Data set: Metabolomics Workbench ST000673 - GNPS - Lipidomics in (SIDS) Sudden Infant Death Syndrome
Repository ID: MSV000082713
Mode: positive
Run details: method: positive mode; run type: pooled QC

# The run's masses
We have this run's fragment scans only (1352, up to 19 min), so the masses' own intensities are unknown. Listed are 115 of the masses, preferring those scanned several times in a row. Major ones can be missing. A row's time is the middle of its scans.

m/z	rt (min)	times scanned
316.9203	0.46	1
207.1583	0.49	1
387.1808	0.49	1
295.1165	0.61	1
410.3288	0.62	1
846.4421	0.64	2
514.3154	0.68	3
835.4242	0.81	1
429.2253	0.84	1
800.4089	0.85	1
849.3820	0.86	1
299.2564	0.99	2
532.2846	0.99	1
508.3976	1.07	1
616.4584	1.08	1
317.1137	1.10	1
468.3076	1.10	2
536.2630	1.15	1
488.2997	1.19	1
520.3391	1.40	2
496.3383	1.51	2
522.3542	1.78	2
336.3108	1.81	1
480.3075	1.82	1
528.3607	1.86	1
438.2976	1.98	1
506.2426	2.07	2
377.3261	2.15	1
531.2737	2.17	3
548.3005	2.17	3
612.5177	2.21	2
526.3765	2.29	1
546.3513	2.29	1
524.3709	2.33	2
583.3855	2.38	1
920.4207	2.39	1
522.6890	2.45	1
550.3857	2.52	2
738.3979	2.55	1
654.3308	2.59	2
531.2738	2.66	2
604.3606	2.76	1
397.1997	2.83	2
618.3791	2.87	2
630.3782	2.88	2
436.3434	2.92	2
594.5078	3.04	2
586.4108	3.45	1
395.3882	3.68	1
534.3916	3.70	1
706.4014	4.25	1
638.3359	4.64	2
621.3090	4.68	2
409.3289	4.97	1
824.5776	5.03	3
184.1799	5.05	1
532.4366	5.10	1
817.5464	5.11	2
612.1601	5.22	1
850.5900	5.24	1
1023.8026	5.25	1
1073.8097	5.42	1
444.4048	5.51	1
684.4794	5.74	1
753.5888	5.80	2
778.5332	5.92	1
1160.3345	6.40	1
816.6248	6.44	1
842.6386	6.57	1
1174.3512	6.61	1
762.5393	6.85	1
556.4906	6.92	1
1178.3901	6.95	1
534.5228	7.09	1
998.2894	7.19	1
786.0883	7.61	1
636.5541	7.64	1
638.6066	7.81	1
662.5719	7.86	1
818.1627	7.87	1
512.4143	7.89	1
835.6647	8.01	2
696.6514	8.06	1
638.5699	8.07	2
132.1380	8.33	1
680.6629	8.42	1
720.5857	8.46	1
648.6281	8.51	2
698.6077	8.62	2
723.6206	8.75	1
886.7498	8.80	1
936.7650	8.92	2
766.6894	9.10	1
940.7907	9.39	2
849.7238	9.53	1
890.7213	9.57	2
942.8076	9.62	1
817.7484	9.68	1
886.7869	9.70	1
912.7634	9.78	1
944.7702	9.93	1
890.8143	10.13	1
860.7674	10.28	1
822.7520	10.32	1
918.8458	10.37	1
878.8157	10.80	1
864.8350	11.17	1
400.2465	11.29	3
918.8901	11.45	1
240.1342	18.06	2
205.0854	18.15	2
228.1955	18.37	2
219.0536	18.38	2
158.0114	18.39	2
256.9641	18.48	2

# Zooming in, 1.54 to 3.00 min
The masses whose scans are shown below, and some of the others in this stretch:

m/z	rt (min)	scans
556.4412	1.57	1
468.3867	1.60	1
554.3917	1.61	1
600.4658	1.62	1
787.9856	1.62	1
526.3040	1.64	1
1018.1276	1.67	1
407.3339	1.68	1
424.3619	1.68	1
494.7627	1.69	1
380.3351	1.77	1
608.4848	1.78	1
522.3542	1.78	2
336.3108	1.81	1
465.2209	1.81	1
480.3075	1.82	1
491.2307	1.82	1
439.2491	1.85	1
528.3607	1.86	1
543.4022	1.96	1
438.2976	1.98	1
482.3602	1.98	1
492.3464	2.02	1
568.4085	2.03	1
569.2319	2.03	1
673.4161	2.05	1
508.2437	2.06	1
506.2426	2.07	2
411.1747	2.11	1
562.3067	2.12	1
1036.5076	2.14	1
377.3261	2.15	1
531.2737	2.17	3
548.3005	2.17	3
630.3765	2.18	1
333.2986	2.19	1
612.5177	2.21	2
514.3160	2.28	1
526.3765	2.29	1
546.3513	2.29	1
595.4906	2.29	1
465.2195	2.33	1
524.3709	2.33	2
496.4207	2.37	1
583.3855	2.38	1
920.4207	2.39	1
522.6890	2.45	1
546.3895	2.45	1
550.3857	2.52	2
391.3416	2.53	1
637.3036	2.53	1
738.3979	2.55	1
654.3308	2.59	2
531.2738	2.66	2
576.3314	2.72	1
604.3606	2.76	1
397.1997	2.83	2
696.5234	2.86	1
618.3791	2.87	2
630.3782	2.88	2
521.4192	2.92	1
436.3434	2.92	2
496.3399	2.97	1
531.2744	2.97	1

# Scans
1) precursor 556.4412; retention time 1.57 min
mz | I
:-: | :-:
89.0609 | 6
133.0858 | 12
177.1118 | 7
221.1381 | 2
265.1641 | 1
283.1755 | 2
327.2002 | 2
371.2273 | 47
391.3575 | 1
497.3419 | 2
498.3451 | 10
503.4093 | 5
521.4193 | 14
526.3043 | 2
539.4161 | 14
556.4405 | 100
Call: Tentatively Octaethylene glycol monododecyl ether, CCCCCCCCCCCCOCCOCCOCCOCCOCCOCCOCCOCCO or a related isomer (C28H58O9, [M+NH4]+).
Peaks: 556.4405 = C28H62NO9+ precursor; 539.4161 = C28H59O9+ (loss of NH3); 371.2273 = C16H35O9+ (loss of C12H27N); 327.2002 = C14H31O8+; 221.1381 = C10H21O5+; 177.1118 = C8H17O4+; 133.0858 = C6H13O3+

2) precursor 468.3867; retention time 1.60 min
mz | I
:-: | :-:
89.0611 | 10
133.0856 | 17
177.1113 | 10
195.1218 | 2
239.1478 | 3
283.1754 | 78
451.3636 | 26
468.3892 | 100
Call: Tentatively Hexaethylene glycol monododecyl ether, CCCCCCCCCCCCOCCOCCOCCOCCOCCOCCO or a related isomer (C24H50O7, [M+NH4]+). Likely class: Organooxygen compounds.
Candidates for C24H50O7 [M+NH4]+, with the chance of each: 0.27 Hexaethylene glycol monododecyl ether, CCCCCCCCCCCCOCCOCCOCCOCCOCCOCCO; 0.04 CCCCCCCCCCC(C)OCCOCCOCCOCCOCCOCCO (in silico); 0.03 CCCCCCCC(CCCC)OCCOCCOCCOCCOCCOCCO; 0.66 something else
Peaks: 468.3892 = C24H54NO7+ precursor; 451.3636 = C24H51O7+ (loss of NH3); 283.1754 = C12H27O7+ (loss of C12H27N)

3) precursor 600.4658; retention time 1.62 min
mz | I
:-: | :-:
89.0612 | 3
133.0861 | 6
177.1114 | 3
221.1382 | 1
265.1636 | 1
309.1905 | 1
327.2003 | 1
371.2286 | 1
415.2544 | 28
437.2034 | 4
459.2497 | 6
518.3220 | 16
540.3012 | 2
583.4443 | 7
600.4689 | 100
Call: Tentatively Polidocanol, CCCCCCCCCCCCOCCOCCOCCOCCOCCOCCOCCOCCOCCO or a related isomer (C30H62O10, [M+NH4]+).
Peaks: 600.4689 = C30H66NO10+ precursor; 583.4443 = C30H63O10+ (loss of NH3); 415.2544 = C18H39O10+ (loss of C12H27N); 221.1382 = C10H21O5+; 177.1114 = C8H17O4+; 133.0861 = C6H13O3+

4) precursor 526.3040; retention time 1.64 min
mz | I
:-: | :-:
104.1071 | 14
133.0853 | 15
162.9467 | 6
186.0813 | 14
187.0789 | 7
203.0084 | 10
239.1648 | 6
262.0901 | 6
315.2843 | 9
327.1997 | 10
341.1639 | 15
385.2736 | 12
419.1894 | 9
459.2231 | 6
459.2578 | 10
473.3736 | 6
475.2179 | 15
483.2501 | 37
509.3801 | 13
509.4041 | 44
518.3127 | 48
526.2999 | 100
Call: Small ions: 104.1071 C5H14NO+. Formula: undetermined. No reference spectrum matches.

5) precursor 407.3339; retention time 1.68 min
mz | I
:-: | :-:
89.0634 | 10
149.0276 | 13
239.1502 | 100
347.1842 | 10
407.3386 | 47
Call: Ion formula probably C22H47O6+. This scan alone may not settle the call.
Candidates for C22H46O6 [M+H]+, with the chance of each: 0.14 Laureth-5, CCCCCCCCCCCCOCCOCCOCCOCCOCCO; 0.04 CCCCC(C)CCCCCCOCCOCCOCCOCCOCCO; 0.03 CCCC(C)CCCCCCCOCCOCCOCCOCCOCCO; 0.79 something else
Peaks: 407.3386 = C22H47O6+ precursor; 239.1502 = C10H23O6+ (loss of C12H24)

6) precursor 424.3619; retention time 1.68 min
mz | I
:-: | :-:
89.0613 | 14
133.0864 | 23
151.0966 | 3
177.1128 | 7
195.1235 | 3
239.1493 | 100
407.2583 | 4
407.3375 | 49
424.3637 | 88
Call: Laureth-5, CCCCCCCCCCCCOCCOCCOCCOCCOCCO or a close isomer (C22H46O6, [M+NH4]+). Likely class: Organooxygen compounds.
Candidates for C22H46O6 [M+NH4]+, with the chance of each: 0.39 Laureth-5, CCCCCCCCCCCCOCCOCCOCCOCCOCCO; 0.04 CCCCCCCCCCC(C)OCCOCCOCCOCCOCCO; 0.57 something else
Peaks: 424.3637 = C22H50NO6+ precursor; 407.3375 = C22H47O6+ (loss of NH3); 239.1493 = C10H23O6+ (loss of C12H27N)

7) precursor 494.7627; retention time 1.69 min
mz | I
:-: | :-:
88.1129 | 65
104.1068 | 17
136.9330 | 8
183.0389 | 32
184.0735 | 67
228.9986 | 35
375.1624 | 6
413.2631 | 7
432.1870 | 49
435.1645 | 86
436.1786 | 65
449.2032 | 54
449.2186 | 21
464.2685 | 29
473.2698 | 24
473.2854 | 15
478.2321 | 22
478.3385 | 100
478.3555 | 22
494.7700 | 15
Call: Small ions: 104.1068 C5H14NO+, 88.1129 C5H14N+. Formula: undetermined. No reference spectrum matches.

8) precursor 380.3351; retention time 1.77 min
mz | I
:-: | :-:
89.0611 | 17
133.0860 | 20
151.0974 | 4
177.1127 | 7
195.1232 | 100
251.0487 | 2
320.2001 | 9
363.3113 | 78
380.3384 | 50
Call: [M+NH4]+ of C20H42O5; probably 3,6,9,12-Tetraoxatetracosan-1-ol, CCCCCCCCCCCCOCCOCCOCCOCCO or a near isomer. Likely class: Organooxygen compounds.
Peaks: 380.3384 = C20H46NO5+ precursor; 363.3113 = C20H43O5+ (loss of NH3); 195.1232 = C8H19O5+ (loss of C12H27N); 151.0974 = C6H15O4+

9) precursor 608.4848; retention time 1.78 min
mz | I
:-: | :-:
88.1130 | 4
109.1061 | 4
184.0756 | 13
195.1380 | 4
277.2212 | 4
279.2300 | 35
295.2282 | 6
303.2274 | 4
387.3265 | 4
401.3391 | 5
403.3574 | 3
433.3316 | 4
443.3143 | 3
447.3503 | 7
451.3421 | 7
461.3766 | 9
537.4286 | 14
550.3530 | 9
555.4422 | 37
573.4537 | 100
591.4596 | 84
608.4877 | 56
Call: Mass differences fit NH3 to 591.4596. Formula candidates: C36H66NO6+, score 0.48. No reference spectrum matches.

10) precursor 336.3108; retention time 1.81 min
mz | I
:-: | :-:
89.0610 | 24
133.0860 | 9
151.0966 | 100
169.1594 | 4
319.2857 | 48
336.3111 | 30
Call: [M+NH4]+ of C18H38O4; probably Triethylene Glycol Monododecyl Ether, CCCCCCCCCCCCOCCOCCOCCO or a near isomer. Likely class: Organooxygen compounds.
Peaks: 336.3111 = C18H42NO4+ precursor; 319.2857 = C18H39O4+ (loss of NH3); 151.0966 = C6H15O4+ (loss of C12H27N)

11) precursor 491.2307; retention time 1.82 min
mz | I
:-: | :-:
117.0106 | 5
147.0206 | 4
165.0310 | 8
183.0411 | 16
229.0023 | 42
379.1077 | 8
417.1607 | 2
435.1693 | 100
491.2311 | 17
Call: Ion formula probably C23H41O7P2+. Likely class: Benzene and substituted derivatives.
Peaks: 491.2311 = C23H41O7P2+ precursor; 435.1693 = C19H33O7P2+ (loss of C4H8); 379.1077 = C15H25O7P2+ (loss of C8H16); 229.0023 = C5H11O6P2+; 165.0310 = C5H10O4P+; 147.0206 = C5H8O3P+

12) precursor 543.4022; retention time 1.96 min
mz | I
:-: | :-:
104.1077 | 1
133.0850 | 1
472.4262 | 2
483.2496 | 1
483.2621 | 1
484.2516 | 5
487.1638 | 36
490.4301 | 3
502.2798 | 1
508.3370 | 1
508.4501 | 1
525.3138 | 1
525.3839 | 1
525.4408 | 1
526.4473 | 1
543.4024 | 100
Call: Ion formula probably C32H56NaO5+. Another ion of the same compound would help confirm this.

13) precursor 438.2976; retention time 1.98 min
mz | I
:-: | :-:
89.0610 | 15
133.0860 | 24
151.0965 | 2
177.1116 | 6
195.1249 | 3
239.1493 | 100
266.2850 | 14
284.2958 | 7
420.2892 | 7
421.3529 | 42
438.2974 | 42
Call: Ion formula probably C21H45NO6P+.

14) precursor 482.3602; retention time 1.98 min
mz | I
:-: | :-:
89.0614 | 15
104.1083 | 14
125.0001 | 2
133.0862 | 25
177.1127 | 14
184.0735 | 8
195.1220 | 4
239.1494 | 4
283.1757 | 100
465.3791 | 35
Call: Ion formula probably C24H53NO6P+.

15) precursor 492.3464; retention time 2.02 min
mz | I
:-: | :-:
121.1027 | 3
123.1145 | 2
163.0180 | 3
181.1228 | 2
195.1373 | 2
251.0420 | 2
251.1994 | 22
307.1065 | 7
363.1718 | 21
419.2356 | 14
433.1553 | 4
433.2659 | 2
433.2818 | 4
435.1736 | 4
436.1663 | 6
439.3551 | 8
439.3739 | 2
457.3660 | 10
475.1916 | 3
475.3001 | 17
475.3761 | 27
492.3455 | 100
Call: Ion formula probably C32H46NO3+. This spectrum alone may not be enough to confirm it.

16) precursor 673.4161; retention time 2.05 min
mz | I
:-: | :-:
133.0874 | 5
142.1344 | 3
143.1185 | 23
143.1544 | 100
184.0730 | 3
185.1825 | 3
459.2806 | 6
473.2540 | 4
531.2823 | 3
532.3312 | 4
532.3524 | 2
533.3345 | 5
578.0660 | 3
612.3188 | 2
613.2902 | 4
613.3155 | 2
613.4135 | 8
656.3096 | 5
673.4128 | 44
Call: Small ions: 143.1544 C8H19N2+, 143.1185 C7H15N2O+. Formula: undetermined. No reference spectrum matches.

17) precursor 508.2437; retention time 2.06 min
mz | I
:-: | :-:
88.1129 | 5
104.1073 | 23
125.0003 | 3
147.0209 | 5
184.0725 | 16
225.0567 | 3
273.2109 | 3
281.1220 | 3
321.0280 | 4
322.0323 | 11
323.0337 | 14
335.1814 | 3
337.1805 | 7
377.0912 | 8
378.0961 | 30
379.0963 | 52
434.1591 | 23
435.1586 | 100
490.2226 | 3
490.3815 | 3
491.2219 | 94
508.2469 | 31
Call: Small ions: 104.1073 C5H14NO+, 88.1129 C5H14N+. Formula: undetermined. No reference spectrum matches.

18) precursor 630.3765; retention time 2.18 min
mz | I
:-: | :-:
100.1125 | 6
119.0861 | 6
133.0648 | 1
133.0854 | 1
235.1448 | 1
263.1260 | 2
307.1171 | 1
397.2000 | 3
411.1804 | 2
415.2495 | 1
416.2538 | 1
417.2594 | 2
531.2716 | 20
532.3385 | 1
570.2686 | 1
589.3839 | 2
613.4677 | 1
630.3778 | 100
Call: Small ions: 119.0861 C9H11+, 100.1125 C6H14N+. Formula: undetermined. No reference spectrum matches.

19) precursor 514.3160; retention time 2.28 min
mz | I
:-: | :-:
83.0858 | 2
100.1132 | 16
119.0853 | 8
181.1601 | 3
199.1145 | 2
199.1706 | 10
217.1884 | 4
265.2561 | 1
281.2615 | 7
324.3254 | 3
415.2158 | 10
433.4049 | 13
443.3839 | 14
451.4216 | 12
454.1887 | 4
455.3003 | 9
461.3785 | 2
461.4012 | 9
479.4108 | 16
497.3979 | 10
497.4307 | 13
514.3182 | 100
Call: Small ions: 119.0853 C9H11+, 83.0858 C6H11+. Formula: undetermined. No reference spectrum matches.

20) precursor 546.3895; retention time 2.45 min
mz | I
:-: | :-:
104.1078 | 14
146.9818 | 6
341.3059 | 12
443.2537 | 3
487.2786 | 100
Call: Ion formula probably C27H58NNaO6P+.

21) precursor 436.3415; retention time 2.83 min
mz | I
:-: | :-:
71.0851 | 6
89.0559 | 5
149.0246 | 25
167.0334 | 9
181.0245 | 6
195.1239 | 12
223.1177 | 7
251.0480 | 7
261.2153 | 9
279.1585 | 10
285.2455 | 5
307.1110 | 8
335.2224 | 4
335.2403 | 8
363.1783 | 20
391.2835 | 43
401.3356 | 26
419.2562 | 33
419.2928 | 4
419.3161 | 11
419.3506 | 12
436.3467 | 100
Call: Mass differences fit NH3 to 419.3161, C2H7N to 391.2835. Small ions: 71.0851 C5H11+. Formula: undetermined. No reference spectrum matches.

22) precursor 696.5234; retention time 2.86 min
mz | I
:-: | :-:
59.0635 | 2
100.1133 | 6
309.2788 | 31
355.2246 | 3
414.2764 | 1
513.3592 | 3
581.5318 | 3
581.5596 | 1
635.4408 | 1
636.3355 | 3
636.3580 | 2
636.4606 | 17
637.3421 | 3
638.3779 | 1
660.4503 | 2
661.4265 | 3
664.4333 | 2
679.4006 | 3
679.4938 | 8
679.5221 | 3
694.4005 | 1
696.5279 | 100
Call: Tentatively CCCCCCCCC=CCCCCCCCC(=O)OCCOCCOCCOCCOCCOCCOCCOCCOCCO or a related isomer (C36H70O11, [M+NH4]+). This scan alone may not settle the call.
Peaks: 696.5279 = C36H74NO11+ precursor; 309.2788 = C20H37O2+

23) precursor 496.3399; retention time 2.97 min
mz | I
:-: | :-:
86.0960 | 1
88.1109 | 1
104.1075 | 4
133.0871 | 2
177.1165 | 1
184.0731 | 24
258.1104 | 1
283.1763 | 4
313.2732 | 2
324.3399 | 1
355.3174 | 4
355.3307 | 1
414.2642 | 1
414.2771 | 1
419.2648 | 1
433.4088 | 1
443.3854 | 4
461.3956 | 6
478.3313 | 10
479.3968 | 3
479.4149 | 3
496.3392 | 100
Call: The ion is C24H51NO7P+. Likely class: Glycerophospholipids.
Peaks: 496.3392 = C24H51NO7P+ precursor; 478.3313 = C24H49NO6P+ (loss of H2O); 313.2732 = C19H37O3+ (loss of C5H14NO4P); 184.0731 = C5H15NO4P+; 104.1075 = C5H14NO+

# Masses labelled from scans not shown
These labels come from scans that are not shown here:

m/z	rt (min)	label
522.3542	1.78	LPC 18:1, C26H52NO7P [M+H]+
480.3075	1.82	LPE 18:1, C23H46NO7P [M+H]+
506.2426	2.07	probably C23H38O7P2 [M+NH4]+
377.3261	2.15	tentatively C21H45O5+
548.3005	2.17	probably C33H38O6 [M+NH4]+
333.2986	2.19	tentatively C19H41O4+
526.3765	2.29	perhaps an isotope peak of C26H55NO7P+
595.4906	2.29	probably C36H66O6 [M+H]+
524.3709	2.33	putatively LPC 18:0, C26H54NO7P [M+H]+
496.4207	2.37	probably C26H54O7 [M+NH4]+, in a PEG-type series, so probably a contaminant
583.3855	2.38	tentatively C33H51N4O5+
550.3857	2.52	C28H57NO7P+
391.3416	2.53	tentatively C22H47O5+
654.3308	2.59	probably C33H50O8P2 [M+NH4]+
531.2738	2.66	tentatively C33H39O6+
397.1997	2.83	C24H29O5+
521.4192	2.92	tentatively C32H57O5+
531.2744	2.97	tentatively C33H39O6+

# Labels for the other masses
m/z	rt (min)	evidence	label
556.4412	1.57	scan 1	tentatively Octaethylene glycol monododecyl ether or an isomer, C28H58O9 [M+NH4]+, usually a lab contaminant
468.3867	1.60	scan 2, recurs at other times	tentatively Hexaethylene glycol monododecyl ether or an isomer, C24H50O7 [M+NH4]+, usually a lab contaminant (perhaps background, or a peak's tail)
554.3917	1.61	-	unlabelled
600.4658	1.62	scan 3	tentatively Polidocanol or an isomer, C30H62O10 [M+NH4]+, usually a lab contaminant
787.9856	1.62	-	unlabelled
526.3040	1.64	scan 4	unlabelled
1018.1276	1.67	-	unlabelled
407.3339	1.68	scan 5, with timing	probably [M+H]+ of the molecule that gives 424.3619 (Laureth-5 or an isomer), usually a lab contaminant
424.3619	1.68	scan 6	Laureth-5 or an isomer, C22H46O6 [M+NH4]+, usually a lab contaminant
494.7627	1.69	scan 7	unlabelled
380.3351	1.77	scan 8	likely 3,6,9,12-Tetraoxatetracosan-1-ol or an isomer, C20H42O5 [M+NH4]+, usually a lab contaminant
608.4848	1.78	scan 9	unlabelled
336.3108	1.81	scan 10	likely Triethylene Glycol Monododecyl Ether or an isomer, C18H38O4 [M+NH4]+, usually a lab contaminant
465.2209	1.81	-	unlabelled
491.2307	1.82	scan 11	tentatively C23H41O7P2+
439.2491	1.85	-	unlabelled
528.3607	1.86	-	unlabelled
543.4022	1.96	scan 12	tentatively C32H56NaO5+
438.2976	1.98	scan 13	tentatively C21H45NO6P+
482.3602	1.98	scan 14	tentatively C24H53NO6P+
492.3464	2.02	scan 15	tentatively C32H46NO3+
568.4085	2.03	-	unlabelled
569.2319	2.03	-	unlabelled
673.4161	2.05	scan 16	unlabelled
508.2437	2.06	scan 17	unlabelled
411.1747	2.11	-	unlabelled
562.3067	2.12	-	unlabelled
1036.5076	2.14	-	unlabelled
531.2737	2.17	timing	probably [M+H]+ of the molecule that gives 548.3005 (C33H38O6)
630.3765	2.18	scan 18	unlabelled
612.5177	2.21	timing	probably [M+NH4]+ of the molecule that gives 595.4906 (C36H66O6)
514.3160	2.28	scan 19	unlabelled
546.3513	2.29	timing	probably [M+Na]+ of the molecule that gives 524.3709 (putatively LPC 18:0)
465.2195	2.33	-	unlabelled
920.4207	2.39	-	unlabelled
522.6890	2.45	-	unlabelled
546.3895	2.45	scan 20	tentatively C27H58NNaO6P+
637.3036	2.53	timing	probably [M+H]+ of the molecule that gives 654.3308 (C33H50O8P2)
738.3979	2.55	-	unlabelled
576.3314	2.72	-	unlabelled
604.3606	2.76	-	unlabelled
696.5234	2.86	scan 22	tentatively CCCCCCCCC=CCCCCCCCC(=O)OCCOCCOCCOCCOCCOCCOCCOCCOCCO or an isomer, C36H70O11 [M+NH4]+, usually a lab contaminant
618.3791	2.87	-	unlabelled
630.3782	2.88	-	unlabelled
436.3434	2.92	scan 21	unlabelled
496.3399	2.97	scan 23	C24H51NO7P+

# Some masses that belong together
- At 1.68 min, 2 masses probably come from one molecule, Laureth-5 or an isomer (C22H46O6), usually a lab contaminant: 424.3619 [M+NH4]+ and 407.3339 [M+H]+.
- At 2.17 min, 2 masses probably come from one molecule, C33H38O6: 548.3005 [M+NH4]+ and 531.2737 [M+H]+.
- At 2.29 min, 2 masses probably come from one molecule, C36H66O6: 595.4906 [M+H]+ and 612.5177 [M+NH4]+.
- At 2.33 min, 2 masses probably come from one molecule, putatively LPC 18:0 (C26H54NO7P): 524.3709 [M+H]+ and 546.3513 [M+Na]+.
- At 2.59 min, 2 masses probably come from one molecule, C33H50O8P2: 654.3308 [M+NH4]+ and 637.3036 [M+H]+.